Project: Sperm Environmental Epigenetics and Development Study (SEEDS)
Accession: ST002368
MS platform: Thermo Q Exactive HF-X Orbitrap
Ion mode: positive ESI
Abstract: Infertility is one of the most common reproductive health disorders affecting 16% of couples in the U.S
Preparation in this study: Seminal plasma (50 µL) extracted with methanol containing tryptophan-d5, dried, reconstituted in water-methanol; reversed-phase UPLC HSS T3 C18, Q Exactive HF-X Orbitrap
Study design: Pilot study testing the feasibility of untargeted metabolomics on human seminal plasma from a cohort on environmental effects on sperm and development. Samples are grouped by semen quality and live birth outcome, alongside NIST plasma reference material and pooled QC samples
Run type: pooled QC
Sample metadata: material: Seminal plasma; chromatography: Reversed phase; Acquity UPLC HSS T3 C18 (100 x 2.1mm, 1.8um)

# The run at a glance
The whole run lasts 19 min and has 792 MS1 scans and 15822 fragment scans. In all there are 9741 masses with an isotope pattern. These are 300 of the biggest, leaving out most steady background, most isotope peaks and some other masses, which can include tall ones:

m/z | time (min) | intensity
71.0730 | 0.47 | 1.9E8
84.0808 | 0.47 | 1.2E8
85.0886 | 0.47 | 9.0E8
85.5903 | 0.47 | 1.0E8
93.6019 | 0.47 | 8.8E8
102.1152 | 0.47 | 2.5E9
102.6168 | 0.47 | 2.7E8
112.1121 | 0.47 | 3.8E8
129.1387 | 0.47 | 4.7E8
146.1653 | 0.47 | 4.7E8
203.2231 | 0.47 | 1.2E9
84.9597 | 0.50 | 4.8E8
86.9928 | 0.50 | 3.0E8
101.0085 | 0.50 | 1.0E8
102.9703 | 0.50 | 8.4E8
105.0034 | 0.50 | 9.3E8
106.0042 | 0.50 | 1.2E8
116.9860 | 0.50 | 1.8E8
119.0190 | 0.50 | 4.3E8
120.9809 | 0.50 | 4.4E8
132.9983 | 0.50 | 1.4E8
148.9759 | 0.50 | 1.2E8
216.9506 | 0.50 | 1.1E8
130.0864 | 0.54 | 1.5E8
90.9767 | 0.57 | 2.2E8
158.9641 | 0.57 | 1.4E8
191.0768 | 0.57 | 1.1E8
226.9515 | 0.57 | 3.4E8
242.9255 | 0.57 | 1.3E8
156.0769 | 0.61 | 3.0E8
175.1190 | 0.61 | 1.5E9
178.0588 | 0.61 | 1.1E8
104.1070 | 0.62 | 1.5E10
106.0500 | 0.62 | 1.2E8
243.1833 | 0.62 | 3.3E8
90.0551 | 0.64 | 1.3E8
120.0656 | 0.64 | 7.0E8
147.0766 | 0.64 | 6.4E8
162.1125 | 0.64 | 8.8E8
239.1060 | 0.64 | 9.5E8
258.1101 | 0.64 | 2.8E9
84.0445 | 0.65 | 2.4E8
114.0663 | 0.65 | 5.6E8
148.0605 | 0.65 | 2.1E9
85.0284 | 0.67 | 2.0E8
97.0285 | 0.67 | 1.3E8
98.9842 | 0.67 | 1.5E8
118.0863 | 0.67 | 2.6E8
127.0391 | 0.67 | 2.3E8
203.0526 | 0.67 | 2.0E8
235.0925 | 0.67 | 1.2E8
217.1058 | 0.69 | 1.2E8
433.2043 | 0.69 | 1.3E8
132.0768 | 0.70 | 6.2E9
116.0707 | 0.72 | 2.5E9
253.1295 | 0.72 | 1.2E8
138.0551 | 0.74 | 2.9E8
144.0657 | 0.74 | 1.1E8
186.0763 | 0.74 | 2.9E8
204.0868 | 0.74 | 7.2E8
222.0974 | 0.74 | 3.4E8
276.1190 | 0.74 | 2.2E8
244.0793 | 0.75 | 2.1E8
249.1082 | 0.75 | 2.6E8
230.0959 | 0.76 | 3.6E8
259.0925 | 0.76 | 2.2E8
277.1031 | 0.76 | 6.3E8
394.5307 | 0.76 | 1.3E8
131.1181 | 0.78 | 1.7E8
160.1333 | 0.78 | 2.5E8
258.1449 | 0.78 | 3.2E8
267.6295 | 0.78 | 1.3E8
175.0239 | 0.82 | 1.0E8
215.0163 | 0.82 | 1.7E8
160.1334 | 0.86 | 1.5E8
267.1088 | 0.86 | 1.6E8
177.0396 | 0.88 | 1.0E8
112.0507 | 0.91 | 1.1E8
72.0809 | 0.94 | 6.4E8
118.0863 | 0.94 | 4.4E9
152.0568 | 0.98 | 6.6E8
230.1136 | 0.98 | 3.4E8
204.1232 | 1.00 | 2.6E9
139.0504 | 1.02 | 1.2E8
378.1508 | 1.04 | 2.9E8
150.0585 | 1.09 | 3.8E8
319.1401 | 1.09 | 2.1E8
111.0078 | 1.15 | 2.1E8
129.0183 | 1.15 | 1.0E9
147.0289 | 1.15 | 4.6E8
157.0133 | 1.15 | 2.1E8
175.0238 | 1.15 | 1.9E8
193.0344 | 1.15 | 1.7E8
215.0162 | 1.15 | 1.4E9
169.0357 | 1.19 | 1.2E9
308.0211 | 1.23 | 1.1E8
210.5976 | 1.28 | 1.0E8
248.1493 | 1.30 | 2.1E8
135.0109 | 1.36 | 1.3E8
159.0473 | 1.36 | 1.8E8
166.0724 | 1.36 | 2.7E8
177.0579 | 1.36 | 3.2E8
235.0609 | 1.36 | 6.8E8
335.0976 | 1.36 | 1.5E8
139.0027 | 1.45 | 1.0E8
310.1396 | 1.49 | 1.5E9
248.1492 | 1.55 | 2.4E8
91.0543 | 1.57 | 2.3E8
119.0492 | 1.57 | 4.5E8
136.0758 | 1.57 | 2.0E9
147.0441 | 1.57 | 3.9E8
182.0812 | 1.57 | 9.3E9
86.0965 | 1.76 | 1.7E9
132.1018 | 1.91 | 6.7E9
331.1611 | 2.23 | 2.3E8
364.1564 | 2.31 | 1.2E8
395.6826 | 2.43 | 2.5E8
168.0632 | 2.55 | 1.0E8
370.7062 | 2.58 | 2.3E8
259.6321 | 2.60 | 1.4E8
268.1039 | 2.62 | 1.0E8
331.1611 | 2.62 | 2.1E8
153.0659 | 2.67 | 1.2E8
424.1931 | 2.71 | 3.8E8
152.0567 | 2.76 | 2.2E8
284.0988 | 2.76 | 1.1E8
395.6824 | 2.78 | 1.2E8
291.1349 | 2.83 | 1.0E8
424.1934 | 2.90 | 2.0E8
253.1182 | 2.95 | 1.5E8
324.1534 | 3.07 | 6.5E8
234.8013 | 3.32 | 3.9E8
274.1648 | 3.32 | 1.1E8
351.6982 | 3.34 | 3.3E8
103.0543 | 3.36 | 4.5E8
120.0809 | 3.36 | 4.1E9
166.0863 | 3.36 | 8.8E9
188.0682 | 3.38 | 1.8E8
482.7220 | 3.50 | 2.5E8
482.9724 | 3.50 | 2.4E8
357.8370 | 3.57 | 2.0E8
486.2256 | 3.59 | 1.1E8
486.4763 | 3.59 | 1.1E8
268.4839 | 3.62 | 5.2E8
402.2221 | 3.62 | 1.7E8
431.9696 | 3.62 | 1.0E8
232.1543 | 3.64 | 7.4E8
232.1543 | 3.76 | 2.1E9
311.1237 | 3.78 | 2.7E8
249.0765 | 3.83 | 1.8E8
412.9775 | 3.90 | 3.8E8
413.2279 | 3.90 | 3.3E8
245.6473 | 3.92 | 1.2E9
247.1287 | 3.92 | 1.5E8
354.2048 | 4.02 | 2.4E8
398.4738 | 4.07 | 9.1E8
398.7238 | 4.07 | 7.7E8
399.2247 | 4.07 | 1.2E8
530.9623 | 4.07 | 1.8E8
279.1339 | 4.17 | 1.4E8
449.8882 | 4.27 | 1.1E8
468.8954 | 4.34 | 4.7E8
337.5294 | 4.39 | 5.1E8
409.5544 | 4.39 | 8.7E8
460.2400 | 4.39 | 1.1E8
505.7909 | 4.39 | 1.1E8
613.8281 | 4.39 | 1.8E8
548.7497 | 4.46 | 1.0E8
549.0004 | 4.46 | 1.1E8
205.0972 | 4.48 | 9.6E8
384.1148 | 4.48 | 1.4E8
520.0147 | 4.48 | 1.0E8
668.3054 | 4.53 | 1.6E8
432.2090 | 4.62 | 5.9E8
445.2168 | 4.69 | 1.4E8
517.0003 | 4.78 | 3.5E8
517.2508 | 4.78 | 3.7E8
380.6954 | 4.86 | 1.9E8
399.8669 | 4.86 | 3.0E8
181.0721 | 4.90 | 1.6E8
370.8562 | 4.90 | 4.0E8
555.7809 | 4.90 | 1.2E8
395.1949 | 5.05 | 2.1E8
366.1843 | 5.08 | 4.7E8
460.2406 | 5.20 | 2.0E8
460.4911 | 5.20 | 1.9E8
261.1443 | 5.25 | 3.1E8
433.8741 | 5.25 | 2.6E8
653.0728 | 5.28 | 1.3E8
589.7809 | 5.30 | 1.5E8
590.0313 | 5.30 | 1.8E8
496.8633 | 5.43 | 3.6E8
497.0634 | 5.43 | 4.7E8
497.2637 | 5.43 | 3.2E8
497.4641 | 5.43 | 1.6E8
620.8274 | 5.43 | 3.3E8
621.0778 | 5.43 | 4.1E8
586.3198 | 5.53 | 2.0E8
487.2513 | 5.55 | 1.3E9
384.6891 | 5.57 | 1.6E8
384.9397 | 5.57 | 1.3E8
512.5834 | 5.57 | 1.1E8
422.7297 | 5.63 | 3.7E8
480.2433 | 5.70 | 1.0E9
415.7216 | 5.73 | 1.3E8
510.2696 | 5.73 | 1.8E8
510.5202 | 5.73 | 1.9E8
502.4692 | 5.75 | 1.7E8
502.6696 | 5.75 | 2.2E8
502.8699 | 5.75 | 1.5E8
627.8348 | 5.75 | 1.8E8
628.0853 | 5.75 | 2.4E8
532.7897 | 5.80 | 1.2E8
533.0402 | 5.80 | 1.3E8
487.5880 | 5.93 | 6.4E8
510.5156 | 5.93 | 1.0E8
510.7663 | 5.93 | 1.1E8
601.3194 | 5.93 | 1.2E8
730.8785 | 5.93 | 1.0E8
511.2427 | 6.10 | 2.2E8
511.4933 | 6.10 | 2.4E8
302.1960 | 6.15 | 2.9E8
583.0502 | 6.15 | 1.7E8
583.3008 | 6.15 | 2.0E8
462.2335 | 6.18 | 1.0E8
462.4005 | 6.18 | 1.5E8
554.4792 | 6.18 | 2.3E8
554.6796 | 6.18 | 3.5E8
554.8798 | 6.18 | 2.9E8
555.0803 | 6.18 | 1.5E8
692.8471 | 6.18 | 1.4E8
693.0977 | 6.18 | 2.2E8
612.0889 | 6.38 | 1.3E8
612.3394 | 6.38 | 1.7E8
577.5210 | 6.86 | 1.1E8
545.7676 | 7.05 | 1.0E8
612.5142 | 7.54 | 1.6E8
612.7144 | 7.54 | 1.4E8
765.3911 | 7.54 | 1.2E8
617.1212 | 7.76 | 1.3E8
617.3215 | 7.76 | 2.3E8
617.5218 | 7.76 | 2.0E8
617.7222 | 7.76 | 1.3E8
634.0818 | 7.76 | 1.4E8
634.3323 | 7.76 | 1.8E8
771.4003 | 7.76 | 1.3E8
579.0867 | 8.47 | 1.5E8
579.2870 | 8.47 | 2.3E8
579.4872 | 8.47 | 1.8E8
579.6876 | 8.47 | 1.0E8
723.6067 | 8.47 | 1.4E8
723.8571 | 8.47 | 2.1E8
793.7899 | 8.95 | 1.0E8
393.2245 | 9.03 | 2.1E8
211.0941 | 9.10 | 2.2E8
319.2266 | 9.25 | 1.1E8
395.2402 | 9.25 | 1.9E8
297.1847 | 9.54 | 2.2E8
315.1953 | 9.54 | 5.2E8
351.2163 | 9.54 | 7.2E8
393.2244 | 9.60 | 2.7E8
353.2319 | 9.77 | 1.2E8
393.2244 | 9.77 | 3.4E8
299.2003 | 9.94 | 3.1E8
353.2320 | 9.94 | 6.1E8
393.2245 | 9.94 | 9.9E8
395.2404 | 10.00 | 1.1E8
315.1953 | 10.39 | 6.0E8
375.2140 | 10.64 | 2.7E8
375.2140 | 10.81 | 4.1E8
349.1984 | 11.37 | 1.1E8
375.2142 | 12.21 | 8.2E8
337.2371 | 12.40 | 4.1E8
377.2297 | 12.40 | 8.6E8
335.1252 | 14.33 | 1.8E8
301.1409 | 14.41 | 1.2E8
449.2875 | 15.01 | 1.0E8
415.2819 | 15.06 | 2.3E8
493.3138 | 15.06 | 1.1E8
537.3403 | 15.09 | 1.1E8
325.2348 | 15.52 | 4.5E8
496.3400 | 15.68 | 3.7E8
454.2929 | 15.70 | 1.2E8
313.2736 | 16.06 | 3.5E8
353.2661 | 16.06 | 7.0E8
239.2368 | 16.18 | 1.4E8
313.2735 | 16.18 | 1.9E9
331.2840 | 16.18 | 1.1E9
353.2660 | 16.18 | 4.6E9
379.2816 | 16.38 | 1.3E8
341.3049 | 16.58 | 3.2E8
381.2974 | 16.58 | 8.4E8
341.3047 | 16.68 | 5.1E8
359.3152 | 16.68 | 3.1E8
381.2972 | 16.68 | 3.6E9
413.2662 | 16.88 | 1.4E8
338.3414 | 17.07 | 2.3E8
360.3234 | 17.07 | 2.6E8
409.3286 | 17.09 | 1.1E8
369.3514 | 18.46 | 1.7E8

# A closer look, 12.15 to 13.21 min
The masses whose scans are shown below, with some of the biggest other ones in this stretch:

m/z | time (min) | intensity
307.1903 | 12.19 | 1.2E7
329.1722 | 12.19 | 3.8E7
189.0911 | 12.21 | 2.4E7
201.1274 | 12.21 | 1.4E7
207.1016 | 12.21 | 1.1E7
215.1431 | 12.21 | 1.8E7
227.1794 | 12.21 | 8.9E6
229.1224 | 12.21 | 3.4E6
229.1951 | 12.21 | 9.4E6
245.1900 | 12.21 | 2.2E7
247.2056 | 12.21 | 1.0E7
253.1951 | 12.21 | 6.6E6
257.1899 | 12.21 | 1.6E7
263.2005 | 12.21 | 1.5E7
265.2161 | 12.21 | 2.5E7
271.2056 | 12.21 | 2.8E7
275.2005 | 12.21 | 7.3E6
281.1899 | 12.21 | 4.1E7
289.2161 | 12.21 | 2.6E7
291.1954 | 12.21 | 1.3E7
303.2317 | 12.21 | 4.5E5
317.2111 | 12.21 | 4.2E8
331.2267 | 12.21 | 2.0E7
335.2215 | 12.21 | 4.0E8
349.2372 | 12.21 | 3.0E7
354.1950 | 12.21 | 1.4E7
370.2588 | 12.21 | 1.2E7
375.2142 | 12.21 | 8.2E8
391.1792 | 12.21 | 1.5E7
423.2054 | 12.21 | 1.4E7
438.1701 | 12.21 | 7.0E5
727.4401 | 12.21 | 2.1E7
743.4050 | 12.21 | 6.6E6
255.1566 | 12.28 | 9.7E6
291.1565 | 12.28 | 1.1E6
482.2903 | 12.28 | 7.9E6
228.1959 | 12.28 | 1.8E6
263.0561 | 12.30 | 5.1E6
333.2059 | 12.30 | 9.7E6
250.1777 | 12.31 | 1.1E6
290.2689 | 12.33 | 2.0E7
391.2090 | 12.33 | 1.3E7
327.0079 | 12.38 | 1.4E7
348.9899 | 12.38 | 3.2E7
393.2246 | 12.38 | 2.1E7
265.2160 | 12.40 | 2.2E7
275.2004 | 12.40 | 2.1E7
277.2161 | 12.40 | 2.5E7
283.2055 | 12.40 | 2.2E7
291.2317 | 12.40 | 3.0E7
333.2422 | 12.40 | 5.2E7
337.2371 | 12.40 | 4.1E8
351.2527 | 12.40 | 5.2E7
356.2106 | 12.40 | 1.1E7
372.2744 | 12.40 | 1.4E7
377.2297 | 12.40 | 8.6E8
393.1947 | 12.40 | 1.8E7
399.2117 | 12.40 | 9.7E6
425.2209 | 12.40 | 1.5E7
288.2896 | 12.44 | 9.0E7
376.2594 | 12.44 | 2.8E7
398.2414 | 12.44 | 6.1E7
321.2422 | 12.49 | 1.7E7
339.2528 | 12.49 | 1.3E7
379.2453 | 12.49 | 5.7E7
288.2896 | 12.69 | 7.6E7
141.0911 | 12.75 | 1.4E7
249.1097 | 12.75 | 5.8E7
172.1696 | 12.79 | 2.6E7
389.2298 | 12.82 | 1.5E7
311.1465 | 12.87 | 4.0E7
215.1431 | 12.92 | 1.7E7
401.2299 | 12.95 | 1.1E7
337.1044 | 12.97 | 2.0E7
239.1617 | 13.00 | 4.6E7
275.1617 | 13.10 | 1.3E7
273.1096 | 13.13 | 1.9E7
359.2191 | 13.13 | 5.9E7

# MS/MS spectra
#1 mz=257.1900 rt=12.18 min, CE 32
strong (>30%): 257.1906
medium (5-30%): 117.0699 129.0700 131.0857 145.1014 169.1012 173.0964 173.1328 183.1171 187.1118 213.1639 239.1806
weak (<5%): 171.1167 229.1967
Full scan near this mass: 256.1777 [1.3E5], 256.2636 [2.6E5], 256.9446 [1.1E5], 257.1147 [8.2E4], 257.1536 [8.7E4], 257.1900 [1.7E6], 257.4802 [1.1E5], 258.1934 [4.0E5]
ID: The ion is C18H25O+.

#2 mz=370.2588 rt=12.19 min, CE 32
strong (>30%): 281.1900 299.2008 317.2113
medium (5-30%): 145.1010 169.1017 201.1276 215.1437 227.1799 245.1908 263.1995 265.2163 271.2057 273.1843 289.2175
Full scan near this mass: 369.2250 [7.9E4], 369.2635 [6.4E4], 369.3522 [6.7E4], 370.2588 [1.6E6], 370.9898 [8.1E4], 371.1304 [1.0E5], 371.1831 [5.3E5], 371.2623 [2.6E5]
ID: [M+NH4]+ of C20H32O5; probably Prostaglandin E2, CCCCCC(O)C=CC1C(O)CC(=O)C1CC=CCCCC(=O)O or a near isomer.
Possible structures for C20H32O5 [M+NH4]+ (probability): Prostaglandin E2, CCCCCC(O)C=CC1C(O)CC(=O)C1CC=CCCCC(=O)O: 0.49; CCCCCC=CCC1C(=O)CC(O)C1C=CC(O)CCCC(=O)O: 0.09; other: 0.42

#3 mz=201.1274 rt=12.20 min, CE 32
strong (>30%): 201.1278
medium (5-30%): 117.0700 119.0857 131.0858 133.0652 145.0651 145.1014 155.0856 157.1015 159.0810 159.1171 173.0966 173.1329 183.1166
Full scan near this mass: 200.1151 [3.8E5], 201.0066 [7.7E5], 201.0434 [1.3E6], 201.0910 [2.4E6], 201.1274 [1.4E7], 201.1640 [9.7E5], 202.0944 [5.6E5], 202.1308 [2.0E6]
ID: Comes out with scan 2, which has this ion among its fragments, so it may be a piece broken off in the ion source. Going by this scan only: The ion is C14H17O+. May be an in-source fragment.

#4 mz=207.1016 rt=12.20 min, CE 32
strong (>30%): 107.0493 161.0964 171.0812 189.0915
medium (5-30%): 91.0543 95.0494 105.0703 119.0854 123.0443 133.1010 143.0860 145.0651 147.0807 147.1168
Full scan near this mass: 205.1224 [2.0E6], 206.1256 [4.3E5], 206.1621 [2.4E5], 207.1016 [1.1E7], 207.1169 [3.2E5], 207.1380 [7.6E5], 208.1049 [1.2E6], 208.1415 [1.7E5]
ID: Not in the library, but it fragments like a known compound (CC1C(=O)OC2C3=C(CO)C(=O)C=CC3(C)CCC12) offset by -56.0262 = -C3H4O. 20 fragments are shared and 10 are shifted. Formula C12H14O3, [M+H]+. Treat the relationship as a lead only.

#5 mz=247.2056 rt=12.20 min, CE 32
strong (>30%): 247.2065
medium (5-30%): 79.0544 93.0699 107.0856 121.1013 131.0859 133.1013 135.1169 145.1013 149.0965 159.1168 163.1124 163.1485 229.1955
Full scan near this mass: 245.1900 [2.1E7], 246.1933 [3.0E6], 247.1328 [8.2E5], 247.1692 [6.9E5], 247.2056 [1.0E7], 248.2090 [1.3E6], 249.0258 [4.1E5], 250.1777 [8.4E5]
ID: The ion is C17H27O+.

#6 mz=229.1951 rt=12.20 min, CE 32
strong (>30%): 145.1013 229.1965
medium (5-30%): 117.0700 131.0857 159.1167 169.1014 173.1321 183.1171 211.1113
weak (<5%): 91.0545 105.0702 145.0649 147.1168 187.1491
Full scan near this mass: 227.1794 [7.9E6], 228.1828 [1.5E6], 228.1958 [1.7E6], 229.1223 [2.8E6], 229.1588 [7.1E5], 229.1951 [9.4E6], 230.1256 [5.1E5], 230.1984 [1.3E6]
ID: Elutes with scan 5, whose fragments include this mass, so it may be a piece formed before the scan. Going by this scan only: The ion is C17H25+.

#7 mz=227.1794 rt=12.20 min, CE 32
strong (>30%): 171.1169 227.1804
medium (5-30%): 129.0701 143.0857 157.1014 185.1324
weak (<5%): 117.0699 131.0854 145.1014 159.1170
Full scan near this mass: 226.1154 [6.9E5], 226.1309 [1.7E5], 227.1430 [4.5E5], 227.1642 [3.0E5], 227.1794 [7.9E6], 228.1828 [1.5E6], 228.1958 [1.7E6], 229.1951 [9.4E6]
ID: Appears at about the same time as scan 2, whose fragments include this mass, so it may be a piece formed before the scan. Without that clue: The ion is C17H23+.

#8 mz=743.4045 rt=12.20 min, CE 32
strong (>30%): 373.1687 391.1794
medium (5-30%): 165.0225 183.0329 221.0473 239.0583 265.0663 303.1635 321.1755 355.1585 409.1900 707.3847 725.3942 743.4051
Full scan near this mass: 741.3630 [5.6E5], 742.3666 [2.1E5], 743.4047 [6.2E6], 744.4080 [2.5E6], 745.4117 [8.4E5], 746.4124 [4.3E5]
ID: Formula only (level 4): C45H53F3N2O4, [M+H]+.

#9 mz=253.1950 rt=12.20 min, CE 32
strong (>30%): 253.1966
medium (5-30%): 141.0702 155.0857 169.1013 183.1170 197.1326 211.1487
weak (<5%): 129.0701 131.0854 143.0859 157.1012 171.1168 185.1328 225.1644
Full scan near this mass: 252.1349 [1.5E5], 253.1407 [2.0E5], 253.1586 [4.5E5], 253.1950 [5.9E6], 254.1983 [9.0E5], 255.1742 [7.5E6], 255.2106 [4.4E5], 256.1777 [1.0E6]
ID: The ion is C19H25+.

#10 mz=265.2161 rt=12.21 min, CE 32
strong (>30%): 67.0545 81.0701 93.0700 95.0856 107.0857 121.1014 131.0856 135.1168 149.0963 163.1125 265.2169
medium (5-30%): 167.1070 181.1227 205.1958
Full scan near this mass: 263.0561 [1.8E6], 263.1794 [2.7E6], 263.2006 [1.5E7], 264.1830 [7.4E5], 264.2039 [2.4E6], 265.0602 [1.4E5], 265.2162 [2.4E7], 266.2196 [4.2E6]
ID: The ion is C17H29O2+. Likely class: Fatty Acyls.

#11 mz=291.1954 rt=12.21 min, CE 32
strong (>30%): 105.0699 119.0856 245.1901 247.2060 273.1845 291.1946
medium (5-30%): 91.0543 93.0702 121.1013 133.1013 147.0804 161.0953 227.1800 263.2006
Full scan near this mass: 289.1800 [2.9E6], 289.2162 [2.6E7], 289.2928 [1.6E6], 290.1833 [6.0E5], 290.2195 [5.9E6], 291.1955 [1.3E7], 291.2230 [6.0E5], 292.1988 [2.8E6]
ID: The ion is C18H27O3+.

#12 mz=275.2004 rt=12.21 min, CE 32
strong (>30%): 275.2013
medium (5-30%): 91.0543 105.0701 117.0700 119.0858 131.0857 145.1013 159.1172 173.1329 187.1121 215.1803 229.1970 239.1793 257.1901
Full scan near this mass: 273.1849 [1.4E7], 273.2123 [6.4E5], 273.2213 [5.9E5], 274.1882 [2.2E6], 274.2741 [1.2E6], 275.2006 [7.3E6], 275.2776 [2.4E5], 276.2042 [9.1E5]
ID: The ion is C18H27O2+.

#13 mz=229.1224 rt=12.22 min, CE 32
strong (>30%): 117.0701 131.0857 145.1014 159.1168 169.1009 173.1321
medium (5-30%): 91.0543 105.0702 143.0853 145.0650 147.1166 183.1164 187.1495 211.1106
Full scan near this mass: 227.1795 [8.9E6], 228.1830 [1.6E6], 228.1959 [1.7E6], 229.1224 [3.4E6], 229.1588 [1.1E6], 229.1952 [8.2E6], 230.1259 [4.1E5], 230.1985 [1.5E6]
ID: The ion is C15H17O2+.

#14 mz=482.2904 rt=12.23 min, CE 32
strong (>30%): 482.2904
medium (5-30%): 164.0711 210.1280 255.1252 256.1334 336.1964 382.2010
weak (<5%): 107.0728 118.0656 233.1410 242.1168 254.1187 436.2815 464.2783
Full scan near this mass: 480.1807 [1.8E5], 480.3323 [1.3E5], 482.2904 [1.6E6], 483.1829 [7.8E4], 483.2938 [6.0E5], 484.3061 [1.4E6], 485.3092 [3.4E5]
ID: The ion is C29H40NO5+.

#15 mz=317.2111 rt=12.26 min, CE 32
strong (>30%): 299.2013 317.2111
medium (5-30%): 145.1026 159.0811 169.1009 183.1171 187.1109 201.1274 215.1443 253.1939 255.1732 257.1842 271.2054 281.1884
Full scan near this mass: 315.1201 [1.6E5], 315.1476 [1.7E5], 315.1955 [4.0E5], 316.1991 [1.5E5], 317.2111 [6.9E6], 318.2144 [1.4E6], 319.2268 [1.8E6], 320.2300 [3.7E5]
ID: Appears at about the same time as scan 2, and together they fit one molecule, C20H32O5, as [M+NH4]+ there and [M+H-2H2O]+ here. The ion is then C20H29O3+.
Possible structures for C20H32O5 [M+H-2H2O]+ (probability): Prostaglandin E2, CCCCCC(O)C=CC1C(O)CC(=O)C1CC=CCCCC(=O)O: 0.29; other: 0.71

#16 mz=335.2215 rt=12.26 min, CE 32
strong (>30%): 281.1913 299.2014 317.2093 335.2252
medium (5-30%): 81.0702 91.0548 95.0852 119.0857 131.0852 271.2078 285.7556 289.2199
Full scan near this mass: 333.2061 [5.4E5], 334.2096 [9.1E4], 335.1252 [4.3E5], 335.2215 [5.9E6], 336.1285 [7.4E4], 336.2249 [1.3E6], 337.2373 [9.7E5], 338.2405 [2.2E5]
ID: Elutes with scan 2, and together they fit one molecule, C20H32O5, as [M+NH4]+ there and [M+H-H2O]+ here. That would make the ion C20H31O4+.

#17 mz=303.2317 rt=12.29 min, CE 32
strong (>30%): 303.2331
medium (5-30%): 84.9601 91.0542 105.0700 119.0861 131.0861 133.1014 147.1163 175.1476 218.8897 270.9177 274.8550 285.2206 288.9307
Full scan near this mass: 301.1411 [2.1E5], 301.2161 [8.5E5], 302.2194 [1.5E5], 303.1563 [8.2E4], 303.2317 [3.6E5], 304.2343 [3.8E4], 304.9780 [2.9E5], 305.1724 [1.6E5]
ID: The ion is C20H31O2+.

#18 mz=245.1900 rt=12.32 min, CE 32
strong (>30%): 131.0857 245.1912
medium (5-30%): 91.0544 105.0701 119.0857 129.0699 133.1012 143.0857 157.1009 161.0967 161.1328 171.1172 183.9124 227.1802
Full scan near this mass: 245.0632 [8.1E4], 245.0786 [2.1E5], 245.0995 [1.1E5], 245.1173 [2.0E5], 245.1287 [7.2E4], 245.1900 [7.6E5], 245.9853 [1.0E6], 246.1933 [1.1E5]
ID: Elutes with scan 2, whose fragments include this mass, so it may be a piece formed before the scan. From this scan alone: The ion is C17H25O+.

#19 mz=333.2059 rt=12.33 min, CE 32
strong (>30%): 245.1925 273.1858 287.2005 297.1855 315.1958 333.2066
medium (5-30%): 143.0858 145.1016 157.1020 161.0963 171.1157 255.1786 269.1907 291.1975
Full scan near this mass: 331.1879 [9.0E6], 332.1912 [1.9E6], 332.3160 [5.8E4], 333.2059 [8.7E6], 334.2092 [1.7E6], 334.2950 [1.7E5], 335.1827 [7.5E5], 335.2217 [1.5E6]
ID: The ion is C20H29O4+.

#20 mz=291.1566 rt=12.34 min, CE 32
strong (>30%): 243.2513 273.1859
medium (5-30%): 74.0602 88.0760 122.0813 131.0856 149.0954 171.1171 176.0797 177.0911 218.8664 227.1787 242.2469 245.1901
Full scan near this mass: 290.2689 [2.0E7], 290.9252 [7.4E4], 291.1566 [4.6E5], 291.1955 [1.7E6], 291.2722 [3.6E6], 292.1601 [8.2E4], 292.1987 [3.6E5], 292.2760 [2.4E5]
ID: Tentative composition C15H24NaO4+. This scan alone may not settle the call. The spectrum may be mixed.

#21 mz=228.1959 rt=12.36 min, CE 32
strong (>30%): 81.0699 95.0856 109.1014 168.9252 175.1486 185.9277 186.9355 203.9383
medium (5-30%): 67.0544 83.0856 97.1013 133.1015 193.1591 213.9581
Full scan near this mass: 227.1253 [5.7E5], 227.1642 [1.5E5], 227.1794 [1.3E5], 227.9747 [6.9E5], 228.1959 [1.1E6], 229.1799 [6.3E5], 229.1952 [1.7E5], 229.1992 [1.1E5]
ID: Precursor loses H2O + NH3 to 193.1591. The ion is C13H26NO2+.

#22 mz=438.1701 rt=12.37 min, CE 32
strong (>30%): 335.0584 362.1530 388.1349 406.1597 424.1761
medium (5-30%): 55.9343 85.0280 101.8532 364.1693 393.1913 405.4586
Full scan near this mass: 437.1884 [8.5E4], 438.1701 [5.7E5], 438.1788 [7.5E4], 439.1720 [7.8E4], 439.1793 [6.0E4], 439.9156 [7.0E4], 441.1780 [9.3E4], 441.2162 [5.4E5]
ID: Precursor loses C2H2O3 to 364.1693. Fragments with one fitting formula: 85.0280 C4H5O2+. Candidate ion formulas, none certain: C28H24NO4+ 0.64.

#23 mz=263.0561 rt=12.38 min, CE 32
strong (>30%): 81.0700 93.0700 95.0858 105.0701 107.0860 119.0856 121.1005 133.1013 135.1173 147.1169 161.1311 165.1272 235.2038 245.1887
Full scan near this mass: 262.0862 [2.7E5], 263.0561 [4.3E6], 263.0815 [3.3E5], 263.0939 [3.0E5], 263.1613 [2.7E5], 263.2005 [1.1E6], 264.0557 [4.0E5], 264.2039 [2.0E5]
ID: Reads as inorganic or metal-containing ion. This scan alone may not settle the call.

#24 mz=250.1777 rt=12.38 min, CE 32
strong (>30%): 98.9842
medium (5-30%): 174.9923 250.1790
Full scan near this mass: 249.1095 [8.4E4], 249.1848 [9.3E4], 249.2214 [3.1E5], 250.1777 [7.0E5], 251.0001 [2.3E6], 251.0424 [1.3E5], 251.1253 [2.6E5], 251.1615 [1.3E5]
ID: The ion is C13H25NNaO2+. This ion alone may not settle the call.

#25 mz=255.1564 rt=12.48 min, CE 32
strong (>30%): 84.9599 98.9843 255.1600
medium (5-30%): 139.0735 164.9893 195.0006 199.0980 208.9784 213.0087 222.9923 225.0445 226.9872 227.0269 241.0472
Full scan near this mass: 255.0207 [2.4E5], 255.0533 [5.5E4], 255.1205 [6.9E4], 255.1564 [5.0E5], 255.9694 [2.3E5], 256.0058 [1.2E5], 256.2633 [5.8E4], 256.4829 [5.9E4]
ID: No annotation.

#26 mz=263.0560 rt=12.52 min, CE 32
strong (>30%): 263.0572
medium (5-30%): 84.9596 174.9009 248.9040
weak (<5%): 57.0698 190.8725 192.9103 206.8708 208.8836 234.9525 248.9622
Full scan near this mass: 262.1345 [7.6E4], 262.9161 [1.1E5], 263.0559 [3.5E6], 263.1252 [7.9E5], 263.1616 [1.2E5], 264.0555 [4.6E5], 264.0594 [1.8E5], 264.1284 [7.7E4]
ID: Reads as inorganic or metal-containing ion.

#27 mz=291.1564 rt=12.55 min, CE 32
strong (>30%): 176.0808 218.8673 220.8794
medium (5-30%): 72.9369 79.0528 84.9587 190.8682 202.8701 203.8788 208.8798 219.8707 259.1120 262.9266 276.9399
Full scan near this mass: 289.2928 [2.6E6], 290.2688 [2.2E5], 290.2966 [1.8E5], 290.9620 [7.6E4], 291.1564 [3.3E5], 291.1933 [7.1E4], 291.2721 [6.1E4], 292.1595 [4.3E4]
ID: Reads as inorganic or metal-containing ion.

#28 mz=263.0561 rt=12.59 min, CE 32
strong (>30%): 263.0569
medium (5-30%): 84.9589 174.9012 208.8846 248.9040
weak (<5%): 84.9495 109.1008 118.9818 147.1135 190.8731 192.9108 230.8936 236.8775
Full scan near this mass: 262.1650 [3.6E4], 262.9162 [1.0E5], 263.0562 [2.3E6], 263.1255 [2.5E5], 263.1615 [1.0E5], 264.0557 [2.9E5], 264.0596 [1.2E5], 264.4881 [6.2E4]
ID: Reads as inorganic or metal-containing ion.

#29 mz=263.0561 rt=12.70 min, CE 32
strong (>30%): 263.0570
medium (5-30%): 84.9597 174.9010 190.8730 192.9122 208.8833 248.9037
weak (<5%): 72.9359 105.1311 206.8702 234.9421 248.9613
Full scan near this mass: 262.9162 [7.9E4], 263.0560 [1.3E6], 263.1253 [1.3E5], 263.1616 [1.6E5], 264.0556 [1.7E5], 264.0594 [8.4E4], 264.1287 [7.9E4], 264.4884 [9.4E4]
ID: Reads as inorganic or metal-containing ion.

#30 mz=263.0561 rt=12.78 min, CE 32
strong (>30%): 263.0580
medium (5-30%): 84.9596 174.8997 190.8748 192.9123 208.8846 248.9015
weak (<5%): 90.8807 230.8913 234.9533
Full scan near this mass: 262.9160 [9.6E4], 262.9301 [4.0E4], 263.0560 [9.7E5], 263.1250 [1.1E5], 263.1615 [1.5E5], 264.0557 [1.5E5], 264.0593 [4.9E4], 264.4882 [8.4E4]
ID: Reads as inorganic or metal-containing ion.

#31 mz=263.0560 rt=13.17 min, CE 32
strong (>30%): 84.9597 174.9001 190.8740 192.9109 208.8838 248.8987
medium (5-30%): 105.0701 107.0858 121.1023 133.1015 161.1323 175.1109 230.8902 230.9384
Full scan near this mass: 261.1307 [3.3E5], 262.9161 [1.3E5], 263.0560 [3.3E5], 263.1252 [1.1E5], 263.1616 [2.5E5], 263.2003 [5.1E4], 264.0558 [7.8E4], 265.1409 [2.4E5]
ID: Reads as inorganic or metal-containing ion. The spectrum may be mixed.

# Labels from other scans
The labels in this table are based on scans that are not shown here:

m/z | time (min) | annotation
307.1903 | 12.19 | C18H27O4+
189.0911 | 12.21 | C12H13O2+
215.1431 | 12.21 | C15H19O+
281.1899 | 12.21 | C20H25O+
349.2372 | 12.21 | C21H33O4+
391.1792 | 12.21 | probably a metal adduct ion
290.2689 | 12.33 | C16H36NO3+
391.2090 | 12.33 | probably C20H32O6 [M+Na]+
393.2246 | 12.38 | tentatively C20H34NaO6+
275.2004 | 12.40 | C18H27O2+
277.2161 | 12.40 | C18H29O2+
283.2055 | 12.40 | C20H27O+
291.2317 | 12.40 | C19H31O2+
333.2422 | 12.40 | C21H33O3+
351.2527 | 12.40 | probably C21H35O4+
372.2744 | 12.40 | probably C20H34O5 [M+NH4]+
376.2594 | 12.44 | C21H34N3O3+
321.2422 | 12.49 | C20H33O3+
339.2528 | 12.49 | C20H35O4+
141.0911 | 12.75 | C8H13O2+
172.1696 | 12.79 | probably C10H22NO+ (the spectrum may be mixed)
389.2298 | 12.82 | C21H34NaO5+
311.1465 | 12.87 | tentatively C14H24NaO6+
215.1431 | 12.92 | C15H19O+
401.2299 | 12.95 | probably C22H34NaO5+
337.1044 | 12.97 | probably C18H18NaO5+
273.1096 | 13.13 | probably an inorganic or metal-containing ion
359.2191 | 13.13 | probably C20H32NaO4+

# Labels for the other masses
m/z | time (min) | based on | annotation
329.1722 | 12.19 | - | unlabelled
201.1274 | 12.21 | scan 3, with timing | C14H17O+, probably an in-source fragment of the molecule that gives 370.2588 (likely Prostaglandin E2 or an isomer)
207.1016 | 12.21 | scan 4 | probably C12H14O3 [M+H]+
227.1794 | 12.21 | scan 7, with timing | C17H23+, probably an in-source fragment of the molecule that gives 370.2588 (likely Prostaglandin E2 or an isomer)
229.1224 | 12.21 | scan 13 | C15H17O2+
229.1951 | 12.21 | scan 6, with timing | probably [M+H-2H2O]+ of the molecule that gives 265.2161 (C17H28O2)
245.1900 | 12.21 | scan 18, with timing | C17H25O+, probably an in-source fragment of the molecule that gives 370.2588 (likely Prostaglandin E2 or an isomer)
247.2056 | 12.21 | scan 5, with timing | probably [M+H-H2O]+ of the molecule that gives 265.2161 (C17H28O2)
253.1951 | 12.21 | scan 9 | C19H25+
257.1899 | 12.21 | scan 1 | C18H25O+
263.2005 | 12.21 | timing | probably an in-source fragment of the molecule that gives 291.1954 (C18H27O3+)
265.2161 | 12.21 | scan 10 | C17H29O2+, which with 247.2056 and 229.1951 fits [M+H]+ of C17H28O2
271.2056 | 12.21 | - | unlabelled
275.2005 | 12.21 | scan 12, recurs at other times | C18H27O2+ (perhaps background, or a peak's tail)
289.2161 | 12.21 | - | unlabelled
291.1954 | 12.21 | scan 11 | C18H27O3+
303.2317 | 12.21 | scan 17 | C20H31O2+
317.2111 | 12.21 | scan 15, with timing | probably [M+H-2H2O]+ of the molecule that gives 370.2588 (likely Prostaglandin E2 or an isomer)
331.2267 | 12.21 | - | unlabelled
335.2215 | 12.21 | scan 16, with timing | probably [M+H-H2O]+ of the molecule that gives 370.2588 (likely Prostaglandin E2 or an isomer)
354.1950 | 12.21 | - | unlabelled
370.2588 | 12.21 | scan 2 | likely Prostaglandin E2 or an isomer, C20H32O5 [M+NH4]+
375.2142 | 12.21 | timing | probably [M+Na]+ of the molecule that gives 370.2588 (likely Prostaglandin E2 or an isomer)
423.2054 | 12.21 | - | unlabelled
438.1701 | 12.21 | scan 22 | unlabelled
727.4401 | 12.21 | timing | probably [2M+Na]+ of the molecule that gives 370.2588 (likely Prostaglandin E2 or an isomer)
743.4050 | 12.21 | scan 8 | probably C45H53F3N2O4 [M+H]+
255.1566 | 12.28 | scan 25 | unlabelled
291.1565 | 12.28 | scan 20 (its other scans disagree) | tentatively C15H24NaO4+ (the spectrum may be mixed)
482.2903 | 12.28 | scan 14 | C29H40NO5+
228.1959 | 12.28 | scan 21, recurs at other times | C13H26NO2+ (perhaps background, or a peak's tail)
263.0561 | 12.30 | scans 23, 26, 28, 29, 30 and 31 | probably an inorganic or metal-containing ion
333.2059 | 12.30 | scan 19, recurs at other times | C20H29O4+ (perhaps background, or a peak's tail)
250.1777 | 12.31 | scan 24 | probably C13H25NNaO2+
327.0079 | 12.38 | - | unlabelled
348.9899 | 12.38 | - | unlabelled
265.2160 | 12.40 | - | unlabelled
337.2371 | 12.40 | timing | probably [M+H-H2O]+ of the molecule that gives 372.2744 (C20H34O5)
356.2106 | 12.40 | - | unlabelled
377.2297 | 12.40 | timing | probably [M+Na]+ of the molecule that gives 372.2744 (C20H34O5)
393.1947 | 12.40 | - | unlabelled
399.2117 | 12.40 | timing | probably [M+2Na-H]+ of the molecule that gives 372.2744 (C20H34O5)
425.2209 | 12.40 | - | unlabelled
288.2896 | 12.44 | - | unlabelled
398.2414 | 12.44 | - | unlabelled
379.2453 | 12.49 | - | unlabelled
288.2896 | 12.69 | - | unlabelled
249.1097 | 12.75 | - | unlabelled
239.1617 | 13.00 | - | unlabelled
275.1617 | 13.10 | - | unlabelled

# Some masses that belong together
- At 12.21 min, 8 masses probably come from one molecule, likely Prostaglandin E2 or an isomer (C20H32O5): 370.2588 [M+NH4]+, 375.2142 [M+Na]+, 335.2215 [M+H-H2O]+, 317.2111 [M+H-2H2O]+, 727.4401 [2M+Na]+, 201.1274 fragment, 227.1794 fragment and 245.1900 fragment.
- At 12.21 min, 3 masses probably come from one molecule, C17H28O2: 265.2161 [M+H]+, 247.2056 [M+H-H2O]+ and 229.1951 [M+H-2H2O]+.
- At 12.40 min, 4 masses probably come from one molecule, C20H34O5: 372.2744 [M+NH4]+, 377.2297 [M+Na]+, 337.2371 [M+H-H2O]+ and 399.2117 [M+2Na-H]+.